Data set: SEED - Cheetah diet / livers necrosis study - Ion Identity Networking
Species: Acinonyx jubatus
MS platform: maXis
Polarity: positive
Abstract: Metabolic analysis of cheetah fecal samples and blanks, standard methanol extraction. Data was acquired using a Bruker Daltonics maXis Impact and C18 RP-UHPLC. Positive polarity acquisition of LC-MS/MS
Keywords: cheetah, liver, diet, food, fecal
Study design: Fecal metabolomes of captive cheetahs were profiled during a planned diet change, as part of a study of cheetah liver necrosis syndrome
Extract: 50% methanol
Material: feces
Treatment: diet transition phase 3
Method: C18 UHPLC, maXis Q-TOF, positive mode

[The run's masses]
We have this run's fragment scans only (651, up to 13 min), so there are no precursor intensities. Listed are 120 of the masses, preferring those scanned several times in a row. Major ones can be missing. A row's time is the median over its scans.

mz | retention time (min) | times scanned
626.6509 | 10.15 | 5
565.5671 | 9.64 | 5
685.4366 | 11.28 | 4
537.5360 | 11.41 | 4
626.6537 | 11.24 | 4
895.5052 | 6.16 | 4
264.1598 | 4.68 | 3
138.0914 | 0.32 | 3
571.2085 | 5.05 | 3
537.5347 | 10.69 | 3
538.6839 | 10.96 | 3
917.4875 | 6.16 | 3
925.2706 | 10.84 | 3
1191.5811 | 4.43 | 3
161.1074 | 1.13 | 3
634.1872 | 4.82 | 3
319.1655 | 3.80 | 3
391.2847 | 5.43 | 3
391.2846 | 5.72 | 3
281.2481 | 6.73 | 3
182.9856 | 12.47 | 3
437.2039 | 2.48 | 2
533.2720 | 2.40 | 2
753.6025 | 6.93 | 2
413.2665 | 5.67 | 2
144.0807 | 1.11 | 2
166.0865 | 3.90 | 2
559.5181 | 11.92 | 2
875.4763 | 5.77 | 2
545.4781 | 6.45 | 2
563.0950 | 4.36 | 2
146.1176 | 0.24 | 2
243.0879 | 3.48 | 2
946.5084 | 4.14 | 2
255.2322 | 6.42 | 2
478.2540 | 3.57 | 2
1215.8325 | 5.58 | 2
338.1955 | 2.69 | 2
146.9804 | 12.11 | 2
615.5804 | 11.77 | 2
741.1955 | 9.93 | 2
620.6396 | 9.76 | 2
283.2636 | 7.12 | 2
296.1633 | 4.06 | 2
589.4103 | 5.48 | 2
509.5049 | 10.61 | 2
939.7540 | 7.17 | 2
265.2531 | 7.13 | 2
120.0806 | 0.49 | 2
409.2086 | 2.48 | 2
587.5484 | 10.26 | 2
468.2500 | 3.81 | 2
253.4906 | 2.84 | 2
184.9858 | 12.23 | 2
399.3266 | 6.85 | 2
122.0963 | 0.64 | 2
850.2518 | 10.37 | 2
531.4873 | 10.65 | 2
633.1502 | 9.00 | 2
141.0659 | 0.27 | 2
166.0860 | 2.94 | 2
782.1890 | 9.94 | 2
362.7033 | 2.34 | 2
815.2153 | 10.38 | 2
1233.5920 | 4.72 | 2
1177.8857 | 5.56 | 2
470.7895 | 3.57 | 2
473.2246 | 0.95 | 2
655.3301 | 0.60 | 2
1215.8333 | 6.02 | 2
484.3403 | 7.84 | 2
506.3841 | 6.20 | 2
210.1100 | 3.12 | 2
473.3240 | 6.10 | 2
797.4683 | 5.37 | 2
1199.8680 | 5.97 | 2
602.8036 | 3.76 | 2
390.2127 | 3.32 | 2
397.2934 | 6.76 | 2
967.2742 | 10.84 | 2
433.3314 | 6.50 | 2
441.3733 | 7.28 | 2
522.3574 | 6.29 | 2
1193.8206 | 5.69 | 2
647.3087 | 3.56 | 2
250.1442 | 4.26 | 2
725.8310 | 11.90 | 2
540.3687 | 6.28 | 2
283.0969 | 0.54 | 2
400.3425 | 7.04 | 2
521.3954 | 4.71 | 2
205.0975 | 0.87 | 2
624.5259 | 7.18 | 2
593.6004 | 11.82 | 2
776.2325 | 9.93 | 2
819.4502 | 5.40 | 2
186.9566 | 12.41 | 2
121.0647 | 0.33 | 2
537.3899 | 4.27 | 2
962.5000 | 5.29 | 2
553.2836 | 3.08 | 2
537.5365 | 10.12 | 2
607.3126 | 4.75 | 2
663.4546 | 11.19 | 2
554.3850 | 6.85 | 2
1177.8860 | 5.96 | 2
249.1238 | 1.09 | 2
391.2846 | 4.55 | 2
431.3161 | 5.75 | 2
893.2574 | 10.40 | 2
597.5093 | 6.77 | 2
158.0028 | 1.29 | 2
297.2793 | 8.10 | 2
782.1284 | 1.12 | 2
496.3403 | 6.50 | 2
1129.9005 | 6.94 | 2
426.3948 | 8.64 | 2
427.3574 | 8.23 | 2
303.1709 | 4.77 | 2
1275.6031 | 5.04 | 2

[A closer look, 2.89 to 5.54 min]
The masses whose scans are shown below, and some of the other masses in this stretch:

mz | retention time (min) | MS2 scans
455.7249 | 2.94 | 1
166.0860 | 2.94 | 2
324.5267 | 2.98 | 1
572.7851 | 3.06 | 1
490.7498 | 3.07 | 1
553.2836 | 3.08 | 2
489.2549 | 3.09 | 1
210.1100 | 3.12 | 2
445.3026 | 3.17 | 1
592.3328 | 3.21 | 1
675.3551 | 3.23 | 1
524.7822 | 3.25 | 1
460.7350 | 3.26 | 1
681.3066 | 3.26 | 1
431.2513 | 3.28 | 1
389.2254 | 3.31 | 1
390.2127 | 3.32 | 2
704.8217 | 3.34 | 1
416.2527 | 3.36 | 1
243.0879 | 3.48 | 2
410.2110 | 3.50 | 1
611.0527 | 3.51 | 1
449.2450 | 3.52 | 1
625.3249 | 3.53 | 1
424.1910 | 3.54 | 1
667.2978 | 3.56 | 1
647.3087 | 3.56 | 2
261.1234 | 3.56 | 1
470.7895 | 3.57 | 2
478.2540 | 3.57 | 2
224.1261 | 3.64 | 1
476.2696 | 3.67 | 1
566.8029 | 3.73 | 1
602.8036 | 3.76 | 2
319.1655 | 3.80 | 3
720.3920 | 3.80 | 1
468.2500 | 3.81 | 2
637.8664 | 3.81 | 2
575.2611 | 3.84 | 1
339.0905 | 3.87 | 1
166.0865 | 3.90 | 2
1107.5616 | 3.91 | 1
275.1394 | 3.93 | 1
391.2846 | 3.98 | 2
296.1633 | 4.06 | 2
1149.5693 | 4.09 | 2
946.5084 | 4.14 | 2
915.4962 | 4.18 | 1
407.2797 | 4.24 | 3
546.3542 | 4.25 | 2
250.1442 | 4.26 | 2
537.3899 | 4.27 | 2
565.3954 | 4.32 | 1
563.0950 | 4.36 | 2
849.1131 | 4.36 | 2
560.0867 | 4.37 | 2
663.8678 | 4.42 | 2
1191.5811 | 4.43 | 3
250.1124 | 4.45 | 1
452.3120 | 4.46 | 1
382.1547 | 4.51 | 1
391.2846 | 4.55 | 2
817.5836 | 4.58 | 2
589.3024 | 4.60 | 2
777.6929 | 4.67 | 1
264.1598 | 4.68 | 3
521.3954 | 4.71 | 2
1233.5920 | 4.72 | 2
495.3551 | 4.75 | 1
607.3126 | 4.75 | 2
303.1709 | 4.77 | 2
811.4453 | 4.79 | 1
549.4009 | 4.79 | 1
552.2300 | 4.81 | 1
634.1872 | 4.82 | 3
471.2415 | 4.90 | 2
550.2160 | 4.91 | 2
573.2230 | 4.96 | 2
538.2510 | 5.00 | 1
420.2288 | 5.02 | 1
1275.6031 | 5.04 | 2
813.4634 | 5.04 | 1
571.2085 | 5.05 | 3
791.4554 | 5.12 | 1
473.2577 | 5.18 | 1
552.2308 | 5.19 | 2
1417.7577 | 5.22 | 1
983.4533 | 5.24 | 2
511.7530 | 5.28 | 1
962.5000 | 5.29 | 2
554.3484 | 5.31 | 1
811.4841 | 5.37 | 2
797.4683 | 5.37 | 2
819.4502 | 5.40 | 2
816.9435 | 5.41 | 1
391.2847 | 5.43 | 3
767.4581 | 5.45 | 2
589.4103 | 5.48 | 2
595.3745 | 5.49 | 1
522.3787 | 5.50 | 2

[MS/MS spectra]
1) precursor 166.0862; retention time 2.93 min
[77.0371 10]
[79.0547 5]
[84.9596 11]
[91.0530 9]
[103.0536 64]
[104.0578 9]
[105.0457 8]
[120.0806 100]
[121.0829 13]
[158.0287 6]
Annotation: Likely Phenylalanine, NC(Cc1ccccc1)C(=O)O (C9H11NO2, [M+H]+). This scan alone may not settle the call.
Candidates for C9H11NO2 [M+H]+, with the chance of each:
  0.85 Phenylalanine, NC(Cc1ccccc1)C(=O)O
  0.15 none of these
Annotated peaks:
  79.0547: C6H7+ (piece *c1ccccc1)
  103.0536: C8H7+
  120.0806: C8H10N+ phenylalanine immonium

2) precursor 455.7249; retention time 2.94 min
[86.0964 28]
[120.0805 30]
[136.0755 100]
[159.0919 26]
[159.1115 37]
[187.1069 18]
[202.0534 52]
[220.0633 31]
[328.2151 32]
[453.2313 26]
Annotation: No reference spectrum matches. Formula: undetermined. By mass alone: 159.0919 C10H11N2+, 136.0755 C8H10NO+, 120.0805 C8H10N+, 86.0964 C5H12N+. Possible markers: 159.0919 (tryptophan immonium), 136.0755 (tyrosine immonium), 120.0805 (phenylalanine immonium).

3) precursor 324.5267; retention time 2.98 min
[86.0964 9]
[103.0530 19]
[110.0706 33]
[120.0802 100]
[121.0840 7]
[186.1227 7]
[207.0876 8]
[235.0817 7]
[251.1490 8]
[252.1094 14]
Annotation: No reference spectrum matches. Formula: undetermined. By mass alone: 120.0802 C8H10N+, 110.0706 C5H8N3+, 86.0964 C5H12N+. Possible markers: 120.0802 (phenylalanine immonium), 110.0706 (histidine immonium).

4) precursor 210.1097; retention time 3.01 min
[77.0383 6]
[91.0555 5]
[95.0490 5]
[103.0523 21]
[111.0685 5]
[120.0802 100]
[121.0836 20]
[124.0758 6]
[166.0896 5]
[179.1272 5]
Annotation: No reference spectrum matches. Formula: undetermined.

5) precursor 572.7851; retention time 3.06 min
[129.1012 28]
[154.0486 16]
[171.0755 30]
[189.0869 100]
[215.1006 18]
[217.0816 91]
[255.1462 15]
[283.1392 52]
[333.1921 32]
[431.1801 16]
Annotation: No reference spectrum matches. Formula: undetermined.

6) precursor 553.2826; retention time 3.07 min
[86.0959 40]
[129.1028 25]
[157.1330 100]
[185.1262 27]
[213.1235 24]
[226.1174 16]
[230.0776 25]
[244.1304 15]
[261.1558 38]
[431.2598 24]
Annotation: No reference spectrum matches. Formula: undetermined. By mass alone: 129.1028 C6H13N2O+, 86.0959 C5H12N+. Possible markers: 86.0959 (leucine or isoleucine immonium).

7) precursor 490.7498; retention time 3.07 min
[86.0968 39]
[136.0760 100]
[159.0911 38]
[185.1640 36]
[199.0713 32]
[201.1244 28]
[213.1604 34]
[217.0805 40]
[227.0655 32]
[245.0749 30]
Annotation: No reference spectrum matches. Formula: undetermined. By mass alone: 159.0911 C10H11N2+, 136.0760 C8H10NO+, 86.0968 C5H12N+. Possible markers: 159.0911 (tryptophan immonium), 136.0760 (tyrosine immonium), 86.0968 (leucine or isoleucine immonium).

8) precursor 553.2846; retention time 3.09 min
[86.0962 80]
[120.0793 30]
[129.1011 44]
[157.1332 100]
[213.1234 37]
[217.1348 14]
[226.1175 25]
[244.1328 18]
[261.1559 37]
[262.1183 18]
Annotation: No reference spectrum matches. Formula: undetermined. By mass alone: 157.1332 C8H17N2O+, 86.0962 C5H12N+.

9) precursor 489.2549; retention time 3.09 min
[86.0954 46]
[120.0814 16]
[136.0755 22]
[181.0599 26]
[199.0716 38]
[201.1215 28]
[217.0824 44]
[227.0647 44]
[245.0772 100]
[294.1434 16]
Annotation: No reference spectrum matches. Formula: undetermined. By mass alone: 136.0755 C8H10NO+. Possible markers: 136.0755 (tyrosine immonium).

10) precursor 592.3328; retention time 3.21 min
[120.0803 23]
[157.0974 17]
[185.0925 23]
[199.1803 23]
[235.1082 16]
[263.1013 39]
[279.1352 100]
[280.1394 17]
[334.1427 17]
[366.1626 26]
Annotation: Likely formula C29H45N5O8 ([M+H]+, ion C29H46N5O8+). Likely class: Polypeptides. This scan alone may not settle the call.
Annotated peaks:
  120.0803: C8H10N+
  157.0974: C7H13N2O2+
  185.0925: C8H13N2O3+
  199.1803: C11H23N2O+
  235.1082: C12H15N2O3+
  263.1013: C11H13N5O3+•
  366.1626: C12H24N5O8+

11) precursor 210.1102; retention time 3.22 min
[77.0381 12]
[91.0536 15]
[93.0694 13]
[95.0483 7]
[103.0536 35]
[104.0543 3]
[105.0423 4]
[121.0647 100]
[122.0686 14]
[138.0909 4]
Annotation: Likely formula C9H17NO3 ([M+Na]+, ion C9H17NNaO3+). Another ion of the same compound would help confirm this.
Annotated peaks:
  77.0381: C6H5+
  91.0536: C7H7+
  93.0694: C7H9+
  95.0483: C6H7O+
  103.0536: C8H7+
  121.0647: C8H9O+
  138.0909: C8H12NO+

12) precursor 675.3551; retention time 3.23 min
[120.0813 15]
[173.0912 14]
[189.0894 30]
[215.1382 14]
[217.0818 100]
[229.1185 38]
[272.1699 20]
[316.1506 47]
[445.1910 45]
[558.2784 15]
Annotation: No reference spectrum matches. Formula: undetermined. By mass alone: 120.0813 C8H10N+.

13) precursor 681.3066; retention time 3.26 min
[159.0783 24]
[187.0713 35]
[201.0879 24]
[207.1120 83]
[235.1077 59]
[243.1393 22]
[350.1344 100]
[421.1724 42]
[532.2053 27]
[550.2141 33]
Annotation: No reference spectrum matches. Formula: undetermined.

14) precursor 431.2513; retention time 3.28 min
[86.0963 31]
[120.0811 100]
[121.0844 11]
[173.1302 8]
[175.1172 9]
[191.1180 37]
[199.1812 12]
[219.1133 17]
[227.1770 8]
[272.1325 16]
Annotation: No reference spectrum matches. Formula: undetermined. By mass alone: 120.0811 C8H10N+, 86.0963 C5H12N+. Possible markers: 120.0811 (phenylalanine immonium), 86.0963 (leucine or isoleucine immonium).

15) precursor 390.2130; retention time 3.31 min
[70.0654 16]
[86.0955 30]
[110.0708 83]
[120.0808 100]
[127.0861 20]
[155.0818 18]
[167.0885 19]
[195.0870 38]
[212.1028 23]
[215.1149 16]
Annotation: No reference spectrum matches. Formula: undetermined. By mass alone: 155.0818 C7H11N2O2+, 120.0808 C8H10N+, 110.0708 C5H8N3+, 70.0654 C4H8N+. Possible markers: 120.0808 (phenylalanine immonium), 110.0708 (histidine immonium), 70.0654 (proline immonium).

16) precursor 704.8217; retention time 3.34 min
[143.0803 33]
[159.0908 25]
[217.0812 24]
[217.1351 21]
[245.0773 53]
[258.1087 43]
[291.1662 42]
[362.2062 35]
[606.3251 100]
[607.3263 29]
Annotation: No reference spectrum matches. Formula: undetermined.

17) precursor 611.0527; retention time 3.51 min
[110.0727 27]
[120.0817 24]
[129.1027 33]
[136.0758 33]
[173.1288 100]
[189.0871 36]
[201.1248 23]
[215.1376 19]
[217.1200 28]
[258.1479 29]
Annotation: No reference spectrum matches. Formula: undetermined. By mass alone: 173.1288 C8H17N2O2+, 136.0758 C8H10NO+, 129.1027 C6H13N2O+. Possible markers: 136.0758 (tyrosine immonium).

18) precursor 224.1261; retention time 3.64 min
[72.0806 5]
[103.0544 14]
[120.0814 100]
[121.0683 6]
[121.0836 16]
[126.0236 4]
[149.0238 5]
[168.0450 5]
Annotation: Likely formula C10H19NO3 ([M+Na]+, ion C10H19NNaO3+). Another ion of the same compound would help confirm this.
Annotated peaks:
  72.0806: C4H10N+
  103.0544: C8H7+
  120.0814: C8H10N+

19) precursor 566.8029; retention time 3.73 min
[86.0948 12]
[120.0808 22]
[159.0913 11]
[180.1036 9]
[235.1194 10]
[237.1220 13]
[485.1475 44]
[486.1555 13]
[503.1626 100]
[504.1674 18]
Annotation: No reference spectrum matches. Formula: undetermined. By mass alone: 159.0913 C10H11N2+, 120.0808 C8H10N+. Possible markers: 120.0808 (phenylalanine immonium).

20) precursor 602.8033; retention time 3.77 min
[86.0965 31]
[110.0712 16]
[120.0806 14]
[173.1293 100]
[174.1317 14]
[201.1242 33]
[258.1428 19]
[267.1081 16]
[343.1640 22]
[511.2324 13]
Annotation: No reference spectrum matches. Formula: undetermined. By mass alone: 120.0806 C8H10N+, 110.0712 C5H8N3+, 86.0965 C5H12N+. Possible markers: 110.0712 (histidine immonium), 86.0965 (leucine or isoleucine immonium).

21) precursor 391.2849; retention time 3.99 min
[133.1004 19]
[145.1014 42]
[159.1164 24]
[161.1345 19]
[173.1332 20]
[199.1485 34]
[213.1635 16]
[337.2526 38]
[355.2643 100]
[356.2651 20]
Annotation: [M+H-H2O]+, C24H40O5, OC(=O)CCC(C)C1CCC2C3C(O)CC4CC(O)CCC4(C)C3CC(O)C12C, cholic acid [level 2] Alternative with the same formula: 3a,4b,7a-trihydroxy-5b-cholanoic acid (CC(CCC(=O)O)C1CCC2C3C(O)CC4C(O)C(O)CCC4(C)C3CCC12C).
Annotated peaks:
  133.1004: C10H13+
  145.1014: C11H13+
  159.1164: C12H15+
  173.1332: C13H17+
  199.1485: C15H19+
  213.1635: C16H21+
  337.2526: C24H33O+
  355.2643: C24H35O2+

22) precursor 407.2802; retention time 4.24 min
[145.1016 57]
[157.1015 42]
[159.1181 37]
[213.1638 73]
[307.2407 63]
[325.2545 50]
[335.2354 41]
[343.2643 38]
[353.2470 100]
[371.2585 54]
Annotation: Putatively 3-alpha-7-beta-12-keto (C24H38O5, [M+H]+): CC(CCC(=O)O)C1CCC2C3C(O)CC4CC(O)CCC4(C)C3CC(=O)C12C.
Annotated peaks:
  145.1016: C11H13+
  157.1015: C12H13+
  213.1638: C16H21+
  307.2407: C23H31+
  335.2354: C24H31O+
  343.2643: C23H35O2+
  353.2470: C24H33O2+
  371.2585: C24H35O3+

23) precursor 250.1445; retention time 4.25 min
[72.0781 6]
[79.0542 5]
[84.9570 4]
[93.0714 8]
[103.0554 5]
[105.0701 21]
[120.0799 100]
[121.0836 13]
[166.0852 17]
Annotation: [M+H]+, C14H19NO3, CCCCC(=O)NC(Cc1ccccc1)C(=O)O, 2-pentanamido-3-phenylpropanoic acid [level 2].
Annotated peaks:
  120.0799: C8H10N+ phenylalanine immonium
  166.0852: C9H12NO2+ (piece *NC(Cc1ccccc1)C(=O)O)

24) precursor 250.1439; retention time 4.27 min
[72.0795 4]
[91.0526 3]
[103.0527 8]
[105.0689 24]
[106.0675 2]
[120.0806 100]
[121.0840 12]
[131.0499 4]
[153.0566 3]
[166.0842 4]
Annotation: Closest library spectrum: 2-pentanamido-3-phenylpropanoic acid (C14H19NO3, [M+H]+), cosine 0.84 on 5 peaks; too weak to name it. Candidate ion formulas, none certain: C14H20NO3+, score 0.37. By mass alone: 120.0806 C8H10N+. Possible markers: 120.0806 (phenylalanine immonium).

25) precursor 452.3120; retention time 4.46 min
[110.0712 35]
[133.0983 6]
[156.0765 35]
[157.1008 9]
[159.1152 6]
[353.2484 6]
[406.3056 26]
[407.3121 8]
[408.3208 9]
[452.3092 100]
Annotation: Likely formula C24H41N3O5 ([M+H]+, ion C24H42N3O5+).
Candidates for C24H41N3O5 [M+H]+, with the chance of each:
  0.12 O=C(O)CCCCCCCCCCCCCCCCC(=O)NC(Cc1cnc[nH]1)C(=O)O (in silico)
  0.88 none of these
Annotated peaks:
  110.0712: C5H8N3+
  156.0765: C6H10N3O2+
  157.1008: C12H13+
  406.3056: C23H40N3O3+
  408.3208: C23H42N3O3+
  452.3092: C24H42N3O5+ (precursor)

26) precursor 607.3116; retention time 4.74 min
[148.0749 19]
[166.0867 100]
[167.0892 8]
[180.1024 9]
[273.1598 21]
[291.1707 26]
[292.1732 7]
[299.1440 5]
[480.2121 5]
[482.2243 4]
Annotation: Likely formula C33H42N4O7 ([M+H]+, ion C33H43N4O7+).
Annotated peaks:
  148.0749: C9H10NO+
  166.0867: C9H12NO2+
  180.1024: C10H14NO2+
  273.1598: C16H21N2O2+
  291.1707: C16H23N2O3+
  299.1440: C22H19O+
  480.2121: C26H30N3O6+

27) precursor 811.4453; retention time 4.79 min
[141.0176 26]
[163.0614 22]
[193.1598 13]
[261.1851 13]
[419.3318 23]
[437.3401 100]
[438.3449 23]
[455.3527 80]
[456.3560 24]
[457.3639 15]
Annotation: Likely formula C42H66O15 ([M+H]+, ion C42H67O15+).
Candidates for C42H66O15 [M+H]+, with the chance of each:
  0.08 Azukisaponin III, CC1(C(=O)O)CCC2(C)CCC3(C)C(=CCC4C5(C)CCC(OC6OC(C(=O)O)C(O)C(O)C6OC6OC(CO)C(O)C(O)C6O)C(C)(CO)C5CCC43C)C2C1
  0.05 Spinasaponin B, CC1(C)CCC2(C(=O)O)CCC3(C)C(=CCC4C5(C)CCC(OC6OC(C(=O)O)C(O)C(OC7OC(CO)C(O)C(O)C7O)C6O)C(C)(CO)C5CCC43C)C2C1
  0.03 CC1(C)CCC2(C(=O)O)CCC3(C)C(=CCC4C5(C)CCC(OC6OC(C(=O)O)C(O)C(O)C6OC6OC(CO)C(O)C(O)C6O)C(C)(CO)C5CCC43C)C2C1
  0.84 none of these
Annotated peaks:
  141.0176: C6H5O4+
  261.1851: C17H25O2+
  419.3318: C30H43O+
  437.3401: C30H45O2+
  455.3527: C30H47O3+

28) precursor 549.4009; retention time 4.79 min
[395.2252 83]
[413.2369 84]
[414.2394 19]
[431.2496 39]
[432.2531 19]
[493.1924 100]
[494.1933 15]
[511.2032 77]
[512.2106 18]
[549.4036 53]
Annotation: Composition C30H53N4O5+; not identified further. This scan alone may not settle the call. Much of the strong signal is not assigned to this ion.

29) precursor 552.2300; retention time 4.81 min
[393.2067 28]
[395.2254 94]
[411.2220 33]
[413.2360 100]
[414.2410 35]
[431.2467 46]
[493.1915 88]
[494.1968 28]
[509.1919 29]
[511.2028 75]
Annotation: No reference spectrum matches. Formula: undetermined.

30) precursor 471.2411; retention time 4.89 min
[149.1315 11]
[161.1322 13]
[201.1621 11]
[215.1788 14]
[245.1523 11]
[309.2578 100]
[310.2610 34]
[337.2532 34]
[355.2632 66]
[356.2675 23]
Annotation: Likely formula C24H38O7S ([M+H]+, ion C24H39O7S+).

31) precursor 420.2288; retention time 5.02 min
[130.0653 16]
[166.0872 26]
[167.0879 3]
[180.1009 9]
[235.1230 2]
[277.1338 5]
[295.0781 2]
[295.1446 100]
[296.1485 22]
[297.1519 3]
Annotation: Best ion formula, uncertain: C25H30N3O3+.
Annotated peaks:
  130.0653: C9H8N+
  166.0872: C9H12NO2+
  180.1009: C10H14NO2+
  277.1338: C18H17N2O+
  295.1446: C18H19N2O2+

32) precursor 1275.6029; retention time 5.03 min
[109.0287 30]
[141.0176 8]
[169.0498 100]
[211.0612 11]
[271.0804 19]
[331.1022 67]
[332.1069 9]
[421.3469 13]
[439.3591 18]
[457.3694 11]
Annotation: [M+H]+ of C61H94O28; probably Soyasaponin Af, CC(=O)OCC1OC(OC2C(O)COC(OC3C(O)C(C)(C)CC4C5=CCC6C7(C)CCC(OC8OC(C(=O)O)C(O)C(O)C8OC8OC(CO)C(O)C(O)C8O)C(C)(CO)C7CCC6(C)C5(C)CCC43C)C2O)C(OC(C)=O)C(OC(C)=O)C1OC(C)=O or a near isomer.
Annotated peaks:
  109.0287: C6H5O2+
  141.0176: C6H5O4+
  169.0498: C8H9O4+
  271.0804: C12H15O7+
  331.1022: C14H19O9+
  421.3469: C30H45O+

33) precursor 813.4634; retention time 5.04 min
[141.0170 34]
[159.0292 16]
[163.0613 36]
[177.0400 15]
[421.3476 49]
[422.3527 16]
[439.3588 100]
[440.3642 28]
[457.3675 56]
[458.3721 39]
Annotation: Composition C42H69O15+; not identified further.

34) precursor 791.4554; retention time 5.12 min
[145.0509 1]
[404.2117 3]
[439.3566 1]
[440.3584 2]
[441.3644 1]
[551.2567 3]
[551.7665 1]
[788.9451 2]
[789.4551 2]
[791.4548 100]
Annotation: Composition C41H68NaO13+; not identified further. Another ion of the same compound would help confirm this.

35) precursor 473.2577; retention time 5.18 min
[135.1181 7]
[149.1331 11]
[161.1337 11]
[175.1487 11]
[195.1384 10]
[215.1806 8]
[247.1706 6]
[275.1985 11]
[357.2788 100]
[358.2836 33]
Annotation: Best ion formula, uncertain: C24H41O7S+. Another ion of the same compound would help confirm this.

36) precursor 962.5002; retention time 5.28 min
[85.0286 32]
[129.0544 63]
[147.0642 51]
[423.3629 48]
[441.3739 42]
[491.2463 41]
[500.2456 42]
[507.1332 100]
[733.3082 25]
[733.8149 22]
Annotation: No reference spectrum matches. Formula: undetermined. By mass alone: 129.0544 C6H9O3+, 85.0286 C4H5O2+.

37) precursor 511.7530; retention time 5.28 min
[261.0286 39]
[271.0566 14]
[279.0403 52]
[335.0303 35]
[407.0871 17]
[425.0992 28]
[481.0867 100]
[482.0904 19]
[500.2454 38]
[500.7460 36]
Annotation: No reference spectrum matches. Formula: undetermined.

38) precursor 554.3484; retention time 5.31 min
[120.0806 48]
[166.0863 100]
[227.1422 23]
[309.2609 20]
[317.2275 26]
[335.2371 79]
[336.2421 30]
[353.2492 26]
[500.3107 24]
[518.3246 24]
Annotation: Likely formula C33H47NO6 ([M+H]+, ion C33H48NO6+).
Candidates for C33H47NO6 [M+H]+, with the chance of each:
  0.20 CC(CCC(=O)NC(Cc1ccccc1)C(=O)O)C1CCC2C3C(=O)CC4CC(O)CCC4(C)C3CC(O)C12C (in silico)
  0.80 none of these
Annotated peaks:
  120.0806: C8H10N+
  166.0863: C9H12NO2+
  227.1422: C16H19O+
  317.2275: C24H29+
  335.2371: C24H31O+
  518.3246: C33H44NO4+

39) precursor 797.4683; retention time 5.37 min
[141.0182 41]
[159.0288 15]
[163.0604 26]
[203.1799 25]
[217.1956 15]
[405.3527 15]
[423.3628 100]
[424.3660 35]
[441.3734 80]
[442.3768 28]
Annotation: [M+H]+ of C42H68O14; a weak lead is Soyasaponin III, CC1(C)CC(O)C2(C)CCC3(C)C(=CCC4C5(C)CCC(OC6OC(C(=O)O)C(O)C(O)C6OC6OC(CO)C(O)C(O)C6O)C(C)(CO)C5CCC43C)C2C1 or something close to it.
Annotated peaks:
  141.0182: C6H5O4+
  159.0288: C6H7O5+
  163.0604: C6H11O5+
  203.1799: C15H23+
  217.1956: C16H25+
  405.3527: C30H45+
  423.3628: C30H47O+
  441.3734: C30H49O2+

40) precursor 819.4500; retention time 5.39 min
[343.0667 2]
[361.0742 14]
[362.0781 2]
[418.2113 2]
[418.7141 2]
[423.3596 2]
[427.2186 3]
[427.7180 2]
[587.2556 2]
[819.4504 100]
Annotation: Elutes with scan 39, and the two masses fit one molecule, C42H68O14, as [M+H]+ there and [M+Na]+ here. [M+Na]+ of C42H68O14; a weak lead is Soyasaponin III, CC1(C)CC(O)C2(C)CCC3(C)C(=CCC4C5(C)CCC(OC6OC(C(=O)O)C(O)C(O)C6OC6OC(CO)C(O)C(O)C6O)C(C)(CO)C5CCC43C)C2C1 or something close to it.
Candidates for C42H68O14 [M+Na]+, with the chance of each:
  0.36 Soyasaponin III, CC1(C)CC(O)C2(C)CCC3(C)C(=CCC4C5(C)CCC(OC6OC(C(=O)O)C(O)C(O)C6OC6OC(CO)C(O)C(O)C6O)C(C)(CO)C5CCC43C)C2C1
  0.07 CC1(C)CCC2(CO)C(O)CC3(C)C(=CCC4C5(C)CCC(OC6OC(C(=O)O)C(O)C(OC7OC(CO)C(O)C(O)C7O)C6O)C(C)(C)C5CCC43C)C2C1
  0.07 CC1(C)CCC2(CO)C(O)CC3(C)C(=CCC4C5(C)CCC(OC6OC(C(=O)O)C(O)C(O)C6OC6OC(CO)C(O)C(O)C6O)C(C)(C)C5CCC43C)C2C1
  0.04 CC1(C)CCC2(C(=O)O)CCC3(C)C(CCC4C5(C)CCCC(C)(OC6OC(C(=O)O)C(O)C(O)C6OC6OC(CO)C(O)C(O)C6O)C5CCC43C)C2(C)C1
  0.46 none of these
Annotated peaks:
  343.0667: C14H15O10+
  361.0742: C12H18NaO11+
  423.3596: C28H48NaO+
  427.2186: C18H35O11+
  819.4504: C42H68NaO14+ (precursor)

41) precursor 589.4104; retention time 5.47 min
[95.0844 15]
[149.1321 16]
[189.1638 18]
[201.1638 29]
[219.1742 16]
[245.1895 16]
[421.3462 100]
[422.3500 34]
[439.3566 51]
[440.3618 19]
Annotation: Likely formula C35H56O7 ([M+H]+, ion C35H57O7+).
Annotated peaks:
  149.1321: C11H17+
  189.1638: C14H21+
  201.1638: C15H21+
  219.1742: C15H23O+
  245.1895: C17H25O+
  421.3462: C30H45O+
  439.3566: C30H47O2+

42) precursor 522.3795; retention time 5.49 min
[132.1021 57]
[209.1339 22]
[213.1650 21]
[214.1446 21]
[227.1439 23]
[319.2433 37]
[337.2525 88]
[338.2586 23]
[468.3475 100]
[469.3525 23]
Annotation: Composition C30H52NO6+; not identified further. This scan alone may not settle the call.

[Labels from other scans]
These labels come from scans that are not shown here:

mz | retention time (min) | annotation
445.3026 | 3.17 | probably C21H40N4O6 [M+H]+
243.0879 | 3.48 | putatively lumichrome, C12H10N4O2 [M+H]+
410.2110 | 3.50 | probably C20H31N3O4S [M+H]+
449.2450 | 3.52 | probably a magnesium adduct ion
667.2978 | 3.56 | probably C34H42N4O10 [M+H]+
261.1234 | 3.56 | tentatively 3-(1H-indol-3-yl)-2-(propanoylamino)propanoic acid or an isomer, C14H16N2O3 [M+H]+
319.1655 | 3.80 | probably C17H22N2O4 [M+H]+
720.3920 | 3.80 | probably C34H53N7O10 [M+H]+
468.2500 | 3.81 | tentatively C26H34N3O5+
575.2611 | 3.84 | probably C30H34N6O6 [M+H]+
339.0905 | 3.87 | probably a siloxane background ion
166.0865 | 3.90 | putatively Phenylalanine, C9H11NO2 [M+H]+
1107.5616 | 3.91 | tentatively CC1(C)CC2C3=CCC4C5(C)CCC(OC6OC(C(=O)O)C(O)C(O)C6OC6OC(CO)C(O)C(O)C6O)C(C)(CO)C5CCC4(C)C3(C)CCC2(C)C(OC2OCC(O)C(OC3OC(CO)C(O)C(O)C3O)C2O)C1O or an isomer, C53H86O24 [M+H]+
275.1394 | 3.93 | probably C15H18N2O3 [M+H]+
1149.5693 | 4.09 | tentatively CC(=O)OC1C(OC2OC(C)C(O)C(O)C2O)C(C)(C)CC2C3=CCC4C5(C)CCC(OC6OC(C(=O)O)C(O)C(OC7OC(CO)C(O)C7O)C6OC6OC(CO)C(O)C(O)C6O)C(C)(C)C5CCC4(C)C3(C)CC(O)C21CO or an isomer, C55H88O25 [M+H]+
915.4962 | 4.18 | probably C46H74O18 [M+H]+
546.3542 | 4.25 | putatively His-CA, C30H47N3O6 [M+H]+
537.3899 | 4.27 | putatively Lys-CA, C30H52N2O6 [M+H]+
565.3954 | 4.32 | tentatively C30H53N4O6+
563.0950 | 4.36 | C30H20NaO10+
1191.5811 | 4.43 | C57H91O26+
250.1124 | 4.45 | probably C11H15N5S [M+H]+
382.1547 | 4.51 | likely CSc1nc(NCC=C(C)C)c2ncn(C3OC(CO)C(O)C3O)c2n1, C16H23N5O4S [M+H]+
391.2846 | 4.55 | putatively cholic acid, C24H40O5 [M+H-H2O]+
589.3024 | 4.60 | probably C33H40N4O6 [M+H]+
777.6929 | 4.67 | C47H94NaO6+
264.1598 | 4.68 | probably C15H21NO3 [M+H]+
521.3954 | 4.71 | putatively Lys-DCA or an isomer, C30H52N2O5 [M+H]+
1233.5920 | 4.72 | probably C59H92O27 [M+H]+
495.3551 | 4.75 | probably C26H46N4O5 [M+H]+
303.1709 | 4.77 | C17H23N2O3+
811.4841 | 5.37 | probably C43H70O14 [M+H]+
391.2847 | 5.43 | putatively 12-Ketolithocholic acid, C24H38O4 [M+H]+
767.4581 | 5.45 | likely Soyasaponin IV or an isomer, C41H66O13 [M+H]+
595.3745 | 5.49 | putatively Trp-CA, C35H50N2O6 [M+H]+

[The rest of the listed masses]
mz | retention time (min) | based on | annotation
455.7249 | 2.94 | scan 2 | no label
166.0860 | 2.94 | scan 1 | likely Phenylalanine, C9H11NO2 [M+H]+
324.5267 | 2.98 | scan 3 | no label
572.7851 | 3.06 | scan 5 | no label
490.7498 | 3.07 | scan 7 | no label
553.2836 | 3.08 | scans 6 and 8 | no label
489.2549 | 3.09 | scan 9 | no label
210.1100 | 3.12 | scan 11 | probably C9H17NO3 [M+Na]+
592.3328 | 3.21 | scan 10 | probably C29H45N5O8 [M+H]+
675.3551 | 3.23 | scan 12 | no label
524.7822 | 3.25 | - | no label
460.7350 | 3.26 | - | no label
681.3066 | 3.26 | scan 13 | no label
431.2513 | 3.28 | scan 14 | no label
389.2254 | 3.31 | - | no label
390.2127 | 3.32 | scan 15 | no label
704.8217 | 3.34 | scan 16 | no label
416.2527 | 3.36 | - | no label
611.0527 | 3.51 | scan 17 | no label
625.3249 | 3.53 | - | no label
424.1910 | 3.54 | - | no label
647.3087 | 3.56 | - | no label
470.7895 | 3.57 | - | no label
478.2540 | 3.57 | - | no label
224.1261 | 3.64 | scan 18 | probably C10H19NO3 [M+Na]+
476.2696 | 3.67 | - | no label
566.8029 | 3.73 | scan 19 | no label
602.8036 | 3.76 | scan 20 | no label
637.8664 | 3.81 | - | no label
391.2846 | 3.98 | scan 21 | putatively cholic acid or an isomer, C24H40O5 [M+H-H2O]+
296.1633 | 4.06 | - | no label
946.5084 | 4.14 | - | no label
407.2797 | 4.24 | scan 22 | putatively 3-alpha-7-beta-12-keto, C24H38O5 [M+H]+
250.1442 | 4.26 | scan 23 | putatively 2-pentanamido-3-phenylpropanoic acid, C14H19NO3 [M+H]+
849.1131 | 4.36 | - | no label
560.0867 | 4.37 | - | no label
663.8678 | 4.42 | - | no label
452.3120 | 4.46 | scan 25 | probably C24H41N3O5 [M+H]+
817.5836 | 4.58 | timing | probably [2M+H]+ of the molecule that gives 391.2846 (putatively cholic acid)
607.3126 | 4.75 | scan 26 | probably C33H42N4O7 [M+H]+
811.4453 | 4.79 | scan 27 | probably C42H66O15 [M+H]+
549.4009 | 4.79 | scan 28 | probably C30H53N4O5+ (the spectrum may be mixed)
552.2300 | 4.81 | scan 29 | no label
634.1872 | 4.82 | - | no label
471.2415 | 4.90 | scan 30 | probably C24H38O7S [M+H]+
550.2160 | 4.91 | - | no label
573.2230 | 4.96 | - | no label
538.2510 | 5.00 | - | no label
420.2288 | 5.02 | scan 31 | tentatively C25H30N3O3+
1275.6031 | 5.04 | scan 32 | likely Soyasaponin Af or an isomer, C61H94O28 [M+H]+
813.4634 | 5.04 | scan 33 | probably C42H69O15+
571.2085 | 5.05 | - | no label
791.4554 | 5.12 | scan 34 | probably C41H68NaO13+
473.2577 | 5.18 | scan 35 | tentatively C24H41O7S+
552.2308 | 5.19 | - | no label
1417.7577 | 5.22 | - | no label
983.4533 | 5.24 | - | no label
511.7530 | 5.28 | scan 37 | no label
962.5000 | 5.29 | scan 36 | no label
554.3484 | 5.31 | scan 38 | probably C33H47NO6 [M+H]+
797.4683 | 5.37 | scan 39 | tentatively Soyasaponin III or an isomer, C42H68O14 [M+H]+
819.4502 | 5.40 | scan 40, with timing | probably [M+Na]+ of the molecule that gives 797.4683 (tentatively Soyasaponin III or an isomer)
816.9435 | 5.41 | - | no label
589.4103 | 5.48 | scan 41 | probably C35H56O7 [M+H]+
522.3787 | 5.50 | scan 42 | probably C30H52NO6+

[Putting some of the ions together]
- At 4.55 min, 2 masses probably come from one molecule, putatively cholic acid (C24H40O5): 391.2846 [M+H-H2O]+ and 817.5836 [2M+H]+.
- At 5.37 min, 2 masses probably come from one molecule, tentatively Soyasaponin III or an isomer (C42H68O14): 797.4683 [M+H]+ and 819.4502 [M+Na]+.